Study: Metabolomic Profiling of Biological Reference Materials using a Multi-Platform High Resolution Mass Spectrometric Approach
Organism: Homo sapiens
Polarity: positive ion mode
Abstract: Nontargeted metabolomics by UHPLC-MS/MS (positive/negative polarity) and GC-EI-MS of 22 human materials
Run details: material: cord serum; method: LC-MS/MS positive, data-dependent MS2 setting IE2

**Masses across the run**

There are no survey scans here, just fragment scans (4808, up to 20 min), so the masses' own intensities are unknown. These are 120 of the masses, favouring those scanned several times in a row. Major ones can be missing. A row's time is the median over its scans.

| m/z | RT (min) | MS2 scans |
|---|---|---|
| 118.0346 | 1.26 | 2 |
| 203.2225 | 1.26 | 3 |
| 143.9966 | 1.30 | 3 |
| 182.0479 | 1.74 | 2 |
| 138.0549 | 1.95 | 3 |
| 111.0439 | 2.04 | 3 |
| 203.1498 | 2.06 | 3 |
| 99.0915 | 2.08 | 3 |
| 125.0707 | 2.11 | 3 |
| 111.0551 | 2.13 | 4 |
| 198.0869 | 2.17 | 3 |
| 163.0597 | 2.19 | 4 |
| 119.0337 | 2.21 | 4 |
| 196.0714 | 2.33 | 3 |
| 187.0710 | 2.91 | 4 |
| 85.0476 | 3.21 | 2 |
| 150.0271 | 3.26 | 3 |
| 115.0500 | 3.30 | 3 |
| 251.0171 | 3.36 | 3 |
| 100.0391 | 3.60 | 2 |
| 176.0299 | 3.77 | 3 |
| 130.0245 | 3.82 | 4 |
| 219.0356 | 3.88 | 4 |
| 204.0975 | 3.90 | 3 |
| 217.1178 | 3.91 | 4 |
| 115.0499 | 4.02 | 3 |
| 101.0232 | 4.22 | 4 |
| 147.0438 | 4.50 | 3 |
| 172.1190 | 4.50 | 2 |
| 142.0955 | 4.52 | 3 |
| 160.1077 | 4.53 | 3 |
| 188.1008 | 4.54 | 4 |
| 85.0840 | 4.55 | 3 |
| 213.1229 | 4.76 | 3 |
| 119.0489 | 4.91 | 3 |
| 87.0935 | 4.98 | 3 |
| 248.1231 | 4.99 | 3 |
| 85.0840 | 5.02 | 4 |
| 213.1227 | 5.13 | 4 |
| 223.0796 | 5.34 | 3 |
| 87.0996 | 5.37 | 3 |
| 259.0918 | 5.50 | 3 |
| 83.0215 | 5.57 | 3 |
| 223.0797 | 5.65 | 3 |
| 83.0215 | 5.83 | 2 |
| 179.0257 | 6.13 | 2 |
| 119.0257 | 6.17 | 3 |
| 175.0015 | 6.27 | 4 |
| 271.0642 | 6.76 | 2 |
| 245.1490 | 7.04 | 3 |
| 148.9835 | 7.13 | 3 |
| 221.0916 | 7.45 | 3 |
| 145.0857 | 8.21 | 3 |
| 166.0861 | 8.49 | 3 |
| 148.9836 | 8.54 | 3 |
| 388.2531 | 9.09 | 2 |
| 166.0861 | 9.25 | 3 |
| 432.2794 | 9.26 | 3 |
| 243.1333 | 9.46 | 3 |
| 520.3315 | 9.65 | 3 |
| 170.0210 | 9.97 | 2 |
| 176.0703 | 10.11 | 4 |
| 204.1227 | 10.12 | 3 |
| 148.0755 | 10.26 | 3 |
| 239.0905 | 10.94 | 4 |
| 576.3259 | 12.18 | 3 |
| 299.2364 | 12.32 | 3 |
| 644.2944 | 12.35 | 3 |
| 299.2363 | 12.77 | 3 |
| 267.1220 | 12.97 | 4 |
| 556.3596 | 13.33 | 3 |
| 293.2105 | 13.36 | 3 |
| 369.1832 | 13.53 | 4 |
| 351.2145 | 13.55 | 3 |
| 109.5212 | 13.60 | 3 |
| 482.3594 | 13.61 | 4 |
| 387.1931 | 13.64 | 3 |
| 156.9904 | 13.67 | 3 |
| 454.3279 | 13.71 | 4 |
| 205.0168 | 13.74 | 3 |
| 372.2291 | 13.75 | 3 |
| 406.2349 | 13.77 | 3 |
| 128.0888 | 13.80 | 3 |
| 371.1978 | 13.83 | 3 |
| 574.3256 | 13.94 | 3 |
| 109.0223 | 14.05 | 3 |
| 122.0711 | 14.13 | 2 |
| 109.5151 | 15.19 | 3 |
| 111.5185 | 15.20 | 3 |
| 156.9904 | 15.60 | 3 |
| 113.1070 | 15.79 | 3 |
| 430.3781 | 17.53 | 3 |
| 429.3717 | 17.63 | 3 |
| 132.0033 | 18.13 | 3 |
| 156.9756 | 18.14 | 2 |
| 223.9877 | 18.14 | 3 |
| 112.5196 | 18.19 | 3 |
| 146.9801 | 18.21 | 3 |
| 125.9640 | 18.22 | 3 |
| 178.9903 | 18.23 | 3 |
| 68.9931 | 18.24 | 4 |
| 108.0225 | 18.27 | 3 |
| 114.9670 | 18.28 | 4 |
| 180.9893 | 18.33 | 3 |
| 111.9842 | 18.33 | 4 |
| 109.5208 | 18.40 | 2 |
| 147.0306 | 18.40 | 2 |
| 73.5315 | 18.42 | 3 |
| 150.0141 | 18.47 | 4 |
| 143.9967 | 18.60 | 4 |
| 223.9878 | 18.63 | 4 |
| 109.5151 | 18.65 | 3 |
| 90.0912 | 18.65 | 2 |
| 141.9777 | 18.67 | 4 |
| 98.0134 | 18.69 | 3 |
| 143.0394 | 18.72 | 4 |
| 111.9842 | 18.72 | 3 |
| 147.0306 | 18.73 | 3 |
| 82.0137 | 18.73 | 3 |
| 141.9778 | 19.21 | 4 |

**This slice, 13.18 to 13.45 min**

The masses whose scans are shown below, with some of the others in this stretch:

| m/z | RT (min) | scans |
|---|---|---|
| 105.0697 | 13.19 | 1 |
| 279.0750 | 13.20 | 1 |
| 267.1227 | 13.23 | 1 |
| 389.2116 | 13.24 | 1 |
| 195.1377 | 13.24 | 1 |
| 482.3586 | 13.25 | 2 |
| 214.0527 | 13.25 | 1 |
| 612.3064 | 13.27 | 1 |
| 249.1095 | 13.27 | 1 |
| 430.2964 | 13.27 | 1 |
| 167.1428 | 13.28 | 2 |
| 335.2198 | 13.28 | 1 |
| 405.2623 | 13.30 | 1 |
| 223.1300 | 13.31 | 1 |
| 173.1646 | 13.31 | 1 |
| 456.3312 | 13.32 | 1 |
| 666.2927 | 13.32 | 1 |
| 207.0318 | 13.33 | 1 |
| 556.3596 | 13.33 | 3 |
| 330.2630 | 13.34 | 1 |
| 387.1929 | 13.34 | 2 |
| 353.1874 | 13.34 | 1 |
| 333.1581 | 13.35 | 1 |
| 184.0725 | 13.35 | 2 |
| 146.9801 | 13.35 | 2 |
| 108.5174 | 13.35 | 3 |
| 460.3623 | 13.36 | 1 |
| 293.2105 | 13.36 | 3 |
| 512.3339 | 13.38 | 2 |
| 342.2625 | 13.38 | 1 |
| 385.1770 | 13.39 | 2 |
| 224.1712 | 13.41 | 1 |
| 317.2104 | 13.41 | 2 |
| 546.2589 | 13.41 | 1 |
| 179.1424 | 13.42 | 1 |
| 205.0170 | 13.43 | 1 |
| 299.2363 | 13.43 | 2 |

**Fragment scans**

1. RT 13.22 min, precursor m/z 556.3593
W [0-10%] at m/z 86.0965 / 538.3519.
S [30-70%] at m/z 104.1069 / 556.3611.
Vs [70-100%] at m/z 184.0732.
A weak lead: LPC 18:0;O2, C26H54NO9P, [M+H]+. (p = 0.79).
Peak assignments:
  m/z 86.0965 C5H12N+
  m/z 104.1069 C5H14NO+
  m/z 184.0732 C5H15NO4P+
  m/z 556.3611 C26H55NO9P+ precursor

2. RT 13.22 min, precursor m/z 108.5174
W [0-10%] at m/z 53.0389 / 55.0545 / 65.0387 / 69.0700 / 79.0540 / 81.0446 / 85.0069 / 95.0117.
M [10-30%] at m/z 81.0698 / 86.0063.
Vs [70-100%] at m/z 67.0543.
Formula: undetermined. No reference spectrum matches.

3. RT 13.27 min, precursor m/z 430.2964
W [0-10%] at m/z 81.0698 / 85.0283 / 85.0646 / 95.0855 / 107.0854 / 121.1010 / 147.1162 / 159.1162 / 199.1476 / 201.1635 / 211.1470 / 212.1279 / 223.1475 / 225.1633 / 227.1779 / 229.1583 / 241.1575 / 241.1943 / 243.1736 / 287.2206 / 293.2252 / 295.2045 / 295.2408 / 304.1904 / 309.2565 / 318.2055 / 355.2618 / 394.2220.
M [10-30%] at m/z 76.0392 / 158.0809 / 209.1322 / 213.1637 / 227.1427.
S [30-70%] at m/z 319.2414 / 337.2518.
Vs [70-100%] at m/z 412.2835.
[M+H-2H2O]+ of glycocholic acid (C26H43NO6); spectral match. CC(CCC(O)=NCC(=O)O)C1CCC2C3C(O)CC4CC(O)CCC4(C)C3CC(O)C12C. Class: Lipids and lipid-like molecules / Steroids and steroid derivatives.
Peak assignments:
  m/z 76.0392 C2H6NO2+
  m/z 81.0698 C6H9+
  m/z 85.0646 C5H9O+
  m/z 95.0855 C7H11+
  m/z 107.0854 C8H11+
  m/z 121.1010 C9H13+
  m/z 147.1162 C11H15+
  m/z 158.0809 C7H12NO3+ from *C(C)CCC(O)=NCC(=O)O
  m/z 159.1162 C12H15+
  m/z 199.1476 C15H19+
  m/z 201.1635 C15H21+
  m/z 209.1322 C16H17+
  m/z 211.1470 C16H19+
  m/z 213.1637 C16H21+
  m/z 223.1475 C17H19+
  m/z 225.1633 C17H21+
  m/z 227.1427 C16H19O+
  m/z 229.1583 C16H21O+
  m/z 241.1575 C17H21O+
  m/z 241.1943 C18H25+
  m/z 243.1736 C17H23O+
  m/z 293.2252 C22H29+
  m/z 295.2408 C22H31+
  m/z 309.2565 C23H33+
  m/z 319.2414 C24H31+
  m/z 337.2518 C24H33O+ (loss of C2H7NO3)
  m/z 412.2835 C26H38NO3+ (loss of H2O)

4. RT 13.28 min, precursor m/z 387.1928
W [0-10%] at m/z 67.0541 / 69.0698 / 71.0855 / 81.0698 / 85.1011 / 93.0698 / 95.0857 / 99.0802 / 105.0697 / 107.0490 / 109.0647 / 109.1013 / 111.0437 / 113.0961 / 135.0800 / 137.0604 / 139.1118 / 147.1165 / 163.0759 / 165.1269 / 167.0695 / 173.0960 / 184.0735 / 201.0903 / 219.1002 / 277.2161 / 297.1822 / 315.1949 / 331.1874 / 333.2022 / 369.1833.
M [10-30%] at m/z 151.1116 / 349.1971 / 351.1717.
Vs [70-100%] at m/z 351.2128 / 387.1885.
Precursor loses 2 H2O to 351.1717. By mass alone: 165.1269 C11H17O+, 151.1116 C10H15O+, 147.1165 C11H15+, 139.1118 C9H15O+, 135.0800 C9H11O+, 113.0961 C7H13O+, 109.1013 C8H13+, 105.0697 C8H9+, 99.0802 C6H11O+, 95.0857 C7H11+, 85.1011 C6H13+, 81.0698 C6H9+, 71.0855 C5H11+. Formula: undetermined. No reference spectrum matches.

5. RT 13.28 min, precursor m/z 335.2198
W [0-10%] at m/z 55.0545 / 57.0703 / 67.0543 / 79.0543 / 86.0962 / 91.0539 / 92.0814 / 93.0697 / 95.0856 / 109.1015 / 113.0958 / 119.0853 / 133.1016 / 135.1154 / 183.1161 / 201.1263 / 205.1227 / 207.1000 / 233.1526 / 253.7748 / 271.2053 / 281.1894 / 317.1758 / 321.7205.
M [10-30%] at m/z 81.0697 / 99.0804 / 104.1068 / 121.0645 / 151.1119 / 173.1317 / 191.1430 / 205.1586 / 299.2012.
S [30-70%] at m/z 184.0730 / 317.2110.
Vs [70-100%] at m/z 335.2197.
Precursor loses 3 H2O to 281.1894. By mass alone: 173.1317 C13H17+, 151.1119 C10H15O+, 133.1016 C10H13+, 121.0645 C8H9O+, 119.0853 C9H11+, 113.0958 C7H13O+, 109.1015 C8H13+, 104.1068 C5H14NO+, 99.0804 C6H11O+, 95.0856 C7H11+, 93.0697 C7H9+, 91.0539 C7H7+, 86.0962 C5H12N+, 81.0697 C6H9+, 79.0543 C6H7+, 67.0543 C5H7+, 57.0703 C4H9+, 55.0545 C4H7+. Commonly read as 104.1068 (choline), though other structures fit. Formula: undetermined. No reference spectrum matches.

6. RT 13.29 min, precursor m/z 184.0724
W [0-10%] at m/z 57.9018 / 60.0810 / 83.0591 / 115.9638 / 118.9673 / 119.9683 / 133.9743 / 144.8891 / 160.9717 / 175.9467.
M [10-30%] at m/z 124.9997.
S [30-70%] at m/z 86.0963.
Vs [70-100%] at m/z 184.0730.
Ion formula probably C5H15NO4P+. This scan alone may not settle the call. (p = 0.79).
Peak assignments:
  m/z 60.0810 C3H10N+
  m/z 86.0963 C5H12N+ (loss of H3PO4)
  m/z 124.9997 C2H6O4P+ (loss of C3H9N)
  m/z 184.0730 C5H15NO4P+ precursor

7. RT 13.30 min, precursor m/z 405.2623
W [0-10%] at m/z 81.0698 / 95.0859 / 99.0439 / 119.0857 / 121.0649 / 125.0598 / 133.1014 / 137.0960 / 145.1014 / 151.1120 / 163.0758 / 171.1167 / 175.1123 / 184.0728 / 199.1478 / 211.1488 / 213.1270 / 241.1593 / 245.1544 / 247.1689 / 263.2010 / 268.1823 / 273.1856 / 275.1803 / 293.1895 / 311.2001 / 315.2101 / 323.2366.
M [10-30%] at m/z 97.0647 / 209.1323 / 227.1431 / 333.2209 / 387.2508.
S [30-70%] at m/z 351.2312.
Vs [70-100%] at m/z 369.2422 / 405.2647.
Composition C24H37O5+; not identified further. (p = 1.00). Class: Steroids and steroid derivatives.
Peak assignments:
  m/z 95.0859 C7H11+
  m/z 97.0647 C6H9O+
  m/z 119.0857 C9H11+
  m/z 121.0649 C8H9O+
  m/z 125.0598 C7H9O2+
  m/z 151.1120 C10H15O+
  m/z 209.1323 C16H17+
  m/z 227.1431 C16H19O+
  m/z 241.1593 C17H21O+
  m/z 293.1895 C21H25O+
  m/z 311.2001 C21H27O2+
  m/z 315.2101 C24H27+
  m/z 333.2209 C24H29O+
  m/z 351.2312 C24H31O2+ (loss of 3 H2O)
  m/z 369.2422 C24H33O3+ (loss of 2 H2O)
  m/z 405.2647 C24H37O5+ precursor

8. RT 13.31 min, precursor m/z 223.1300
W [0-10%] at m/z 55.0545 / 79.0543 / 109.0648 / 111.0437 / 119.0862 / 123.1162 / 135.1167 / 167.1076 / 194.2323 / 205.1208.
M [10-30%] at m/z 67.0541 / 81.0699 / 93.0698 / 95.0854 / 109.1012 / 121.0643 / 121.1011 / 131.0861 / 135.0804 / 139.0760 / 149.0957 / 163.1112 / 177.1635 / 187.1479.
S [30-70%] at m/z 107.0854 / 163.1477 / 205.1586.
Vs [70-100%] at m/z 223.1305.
Precursor loses H2O to 205.1208. By mass alone: 149.0957 C10H13O+, 123.1162 C9H15+, 109.1012 C8H13+, 95.0854 C7H11+, 81.0699 C6H9+, 67.0541 C5H7+, 55.0545 C4H7+. Formula: undetermined. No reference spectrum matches.

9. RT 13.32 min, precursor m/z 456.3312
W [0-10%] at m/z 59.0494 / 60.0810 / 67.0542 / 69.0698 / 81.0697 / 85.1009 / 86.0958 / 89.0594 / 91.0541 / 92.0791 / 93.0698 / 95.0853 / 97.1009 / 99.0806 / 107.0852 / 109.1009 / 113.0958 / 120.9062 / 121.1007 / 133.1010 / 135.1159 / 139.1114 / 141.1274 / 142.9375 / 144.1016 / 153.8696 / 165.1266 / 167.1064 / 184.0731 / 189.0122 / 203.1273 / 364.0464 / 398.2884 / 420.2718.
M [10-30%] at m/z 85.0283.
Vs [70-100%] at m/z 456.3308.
Fragments are those of a acylcarnitine. Mass fits CAR 18:2;O2, C25H45NO6, as [M+H]+.
Peak assignments:
  m/z 59.0494 C3H7O+
  m/z 60.0810 C3H10N+
  m/z 67.0542 C5H7+
  m/z 69.0698 C5H9+
  m/z 81.0697 C6H9+
  m/z 85.0283 C4H5O2+
  m/z 85.1009 C6H13+
  m/z 86.0958 C5H12N+
  m/z 91.0541 C7H7+
  m/z 93.0698 C7H9+
  m/z 95.0853 C7H11+
  m/z 97.1009 C7H13+
  m/z 99.0806 C6H11O+
  m/z 107.0852 C8H11+
  m/z 109.1009 C8H13+
  m/z 113.0958 C7H13O+
  m/z 121.1007 C9H13+
  m/z 133.1010 C10H13+
  m/z 135.1159 C10H15+
  m/z 139.1114 C9H15O+
  m/z 141.1274 C9H17O+
  m/z 144.1016 C7H14NO2+
  m/z 165.1266 C11H17O+
  m/z 167.1064 C10H15O2+
  m/z 203.1273 C10H19O4+
  m/z 398.2884 C22H40NO5+ (loss of C3H6O)
  m/z 456.3308 C25H46NO6+ precursor

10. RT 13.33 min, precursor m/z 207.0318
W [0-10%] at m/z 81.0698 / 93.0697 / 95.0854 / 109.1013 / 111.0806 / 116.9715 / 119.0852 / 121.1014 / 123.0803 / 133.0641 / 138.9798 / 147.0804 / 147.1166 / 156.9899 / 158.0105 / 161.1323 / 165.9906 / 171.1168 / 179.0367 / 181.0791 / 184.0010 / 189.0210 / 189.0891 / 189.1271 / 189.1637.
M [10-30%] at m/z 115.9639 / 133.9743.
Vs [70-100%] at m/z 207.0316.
Precursor loses H2O to 189.0210. Formula: undetermined. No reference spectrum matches.

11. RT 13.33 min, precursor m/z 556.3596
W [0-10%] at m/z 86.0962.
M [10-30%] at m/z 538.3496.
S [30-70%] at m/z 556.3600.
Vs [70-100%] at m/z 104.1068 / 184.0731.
A weak lead: LPC 18:0;O2, C26H54NO9P, [M+H]+. (p = 0.79).
Peak assignments:
  m/z 86.0962 C5H12N+
  m/z 104.1068 C5H14NO+
  m/z 184.0731 C5H15NO4P+
  m/z 538.3496 C26H53NO8P+ (loss of H2O)
  m/z 556.3600 C26H55NO9P+ precursor

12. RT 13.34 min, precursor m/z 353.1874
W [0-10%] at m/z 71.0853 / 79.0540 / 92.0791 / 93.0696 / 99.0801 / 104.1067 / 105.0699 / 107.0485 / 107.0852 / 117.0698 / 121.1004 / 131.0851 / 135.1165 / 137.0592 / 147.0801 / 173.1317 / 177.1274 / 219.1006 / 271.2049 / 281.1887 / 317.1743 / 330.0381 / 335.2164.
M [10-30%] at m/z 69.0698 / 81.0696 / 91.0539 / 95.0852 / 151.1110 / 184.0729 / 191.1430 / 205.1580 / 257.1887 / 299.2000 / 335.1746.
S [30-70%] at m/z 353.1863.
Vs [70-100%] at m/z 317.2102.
Ion formula probably C20H30ClO3+. (p = 0.76).
Peak assignments:
  m/z 69.0698 C5H9+
  m/z 71.0853 C5H11+
  m/z 79.0540 C6H7+
  m/z 81.0696 C6H9+
  m/z 91.0539 C7H7+
  m/z 93.0696 C7H9+
  m/z 95.0852 C7H11+
  m/z 99.0801 C6H11O+
  m/z 105.0699 C8H9+
  m/z 107.0485 C7H7O+
  m/z 107.0852 C8H11+
  m/z 117.0698 C9H9+
  m/z 121.1004 C9H13+
  m/z 131.0851 C10H11+
  m/z 135.1165 C10H15+
  m/z 137.0592 C8H9O2+
  m/z 147.0801 C10H11O+
  m/z 151.1110 C10H15O+
  m/z 173.1317 C13H17+
  m/z 177.1274 C12H17O+
  m/z 191.1430 C13H19O+
  m/z 205.1580 C14H21O+
  m/z 219.1006 C13H15O3+
  m/z 257.1887 C18H25O+ (loss of C2H5ClO2)
  m/z 271.2049 C19H27O+ (loss of CH3ClO2)
  m/z 281.1887 C20H25O+
  m/z 299.2000 C20H27O2+
  m/z 317.2102 C20H29O3+ (loss of HCl)
  m/z 353.1863 C20H30ClO3+ precursor

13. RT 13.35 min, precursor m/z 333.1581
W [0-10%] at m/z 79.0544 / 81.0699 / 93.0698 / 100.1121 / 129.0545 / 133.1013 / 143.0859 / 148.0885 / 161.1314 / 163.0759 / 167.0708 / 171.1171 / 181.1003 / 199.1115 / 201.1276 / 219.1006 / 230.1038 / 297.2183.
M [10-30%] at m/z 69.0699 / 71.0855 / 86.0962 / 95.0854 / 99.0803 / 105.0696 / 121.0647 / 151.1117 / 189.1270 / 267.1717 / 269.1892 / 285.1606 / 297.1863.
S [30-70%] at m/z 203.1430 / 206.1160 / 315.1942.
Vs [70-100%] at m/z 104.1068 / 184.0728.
By mass alone: 171.1171 C13H15+, 151.1117 C10H15O+, 143.0859 C11H11+, 133.1013 C10H13+, 129.0545 C6H9O3+, 121.0647 C8H9O+, 105.0696 C8H9+, 104.1068 C5H14NO+, 100.1121 C6H14N+, 99.0803 C6H11O+, 95.0854 C7H11+, 93.0698 C7H9+, 86.0962 C5H12N+, 81.0699 C6H9+, 79.0544 C6H7+, 71.0855 C5H11+, 69.0699 C5H9+. Commonly read as 104.1068 (choline), though other structures fit. Formula: undetermined. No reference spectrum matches.

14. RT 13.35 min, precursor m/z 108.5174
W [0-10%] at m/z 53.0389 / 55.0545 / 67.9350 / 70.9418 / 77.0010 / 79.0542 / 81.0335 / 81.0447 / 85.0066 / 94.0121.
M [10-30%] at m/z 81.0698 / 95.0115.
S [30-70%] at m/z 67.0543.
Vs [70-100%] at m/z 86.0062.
Formula: undetermined. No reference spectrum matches.

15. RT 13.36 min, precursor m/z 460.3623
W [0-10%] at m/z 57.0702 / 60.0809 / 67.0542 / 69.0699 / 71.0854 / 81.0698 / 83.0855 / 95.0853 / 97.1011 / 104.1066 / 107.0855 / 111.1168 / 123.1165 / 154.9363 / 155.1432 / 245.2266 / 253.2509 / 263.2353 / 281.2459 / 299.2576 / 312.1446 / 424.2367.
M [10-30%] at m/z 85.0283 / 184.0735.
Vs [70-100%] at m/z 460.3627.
Fragments are those of a acylcarnitine. Mass fits CAR 18:0;O2, C25H49NO6, as [M+H]+.
Peak assignments:
  m/z 57.0702 C4H9+
  m/z 60.0809 C3H10N+
  m/z 67.0542 C5H7+
  m/z 69.0699 C5H9+
  m/z 71.0854 C5H11+
  m/z 81.0698 C6H9+
  m/z 83.0855 C6H11+
  m/z 85.0283 C4H5O2+
  m/z 95.0853 C7H11+
  m/z 97.1011 C7H13+
  m/z 104.1066 C5H14NO+
  m/z 107.0855 C8H11+
  m/z 111.1168 C8H15+
  m/z 123.1165 C9H15+
  m/z 155.1432 C10H19O+
  m/z 245.2266 C18H29+
  m/z 299.2576 C18H35O3+
  m/z 460.3627 C25H50NO6+ precursor

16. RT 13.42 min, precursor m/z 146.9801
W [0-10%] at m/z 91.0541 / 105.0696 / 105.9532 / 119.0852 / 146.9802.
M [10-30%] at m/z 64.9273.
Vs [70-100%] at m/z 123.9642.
Formula: undetermined. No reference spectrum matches.

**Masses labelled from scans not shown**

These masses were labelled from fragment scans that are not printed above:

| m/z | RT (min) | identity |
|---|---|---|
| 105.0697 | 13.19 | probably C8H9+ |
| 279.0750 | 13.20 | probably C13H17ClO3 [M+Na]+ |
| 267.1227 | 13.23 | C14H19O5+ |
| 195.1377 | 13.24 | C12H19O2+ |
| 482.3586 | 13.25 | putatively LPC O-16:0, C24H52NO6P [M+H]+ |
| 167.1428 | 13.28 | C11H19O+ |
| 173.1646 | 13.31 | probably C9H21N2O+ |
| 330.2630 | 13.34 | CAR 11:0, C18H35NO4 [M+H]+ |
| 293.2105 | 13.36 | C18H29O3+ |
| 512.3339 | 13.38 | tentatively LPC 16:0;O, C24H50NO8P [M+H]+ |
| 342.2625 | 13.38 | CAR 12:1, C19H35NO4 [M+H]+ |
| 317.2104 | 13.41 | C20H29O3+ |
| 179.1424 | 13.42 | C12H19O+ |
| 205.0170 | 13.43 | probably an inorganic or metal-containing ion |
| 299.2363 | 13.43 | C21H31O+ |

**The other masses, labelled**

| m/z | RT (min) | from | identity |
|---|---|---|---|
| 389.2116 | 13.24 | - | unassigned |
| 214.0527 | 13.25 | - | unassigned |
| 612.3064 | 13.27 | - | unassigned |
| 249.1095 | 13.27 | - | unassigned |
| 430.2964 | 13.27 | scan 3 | putatively glycocholic acid, C26H43NO6 [M+H-2H2O]+ |
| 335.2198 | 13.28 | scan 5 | unassigned |
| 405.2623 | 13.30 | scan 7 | C24H37O5+ |
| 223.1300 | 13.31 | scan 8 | unassigned |
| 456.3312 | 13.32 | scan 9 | CAR 18:2;O2, C25H45NO6 [M+H]+ |
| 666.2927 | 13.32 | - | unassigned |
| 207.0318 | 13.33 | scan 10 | unassigned |
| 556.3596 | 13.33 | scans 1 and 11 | tentatively LPC 18:0;O2, C26H54NO9P [M+H]+ |
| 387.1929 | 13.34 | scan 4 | unassigned |
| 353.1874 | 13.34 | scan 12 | tentatively C20H30ClO3+ |
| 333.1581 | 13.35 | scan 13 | unassigned |
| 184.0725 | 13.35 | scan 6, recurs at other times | tentatively C5H15NO4P+ (perhaps background, or a peak's tail) |
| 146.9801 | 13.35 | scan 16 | unassigned |
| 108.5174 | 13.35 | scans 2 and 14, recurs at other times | unassigned (perhaps background, or a peak's tail) |
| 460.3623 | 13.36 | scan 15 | CAR 18:0;O2, C25H49NO6 [M+H]+ |
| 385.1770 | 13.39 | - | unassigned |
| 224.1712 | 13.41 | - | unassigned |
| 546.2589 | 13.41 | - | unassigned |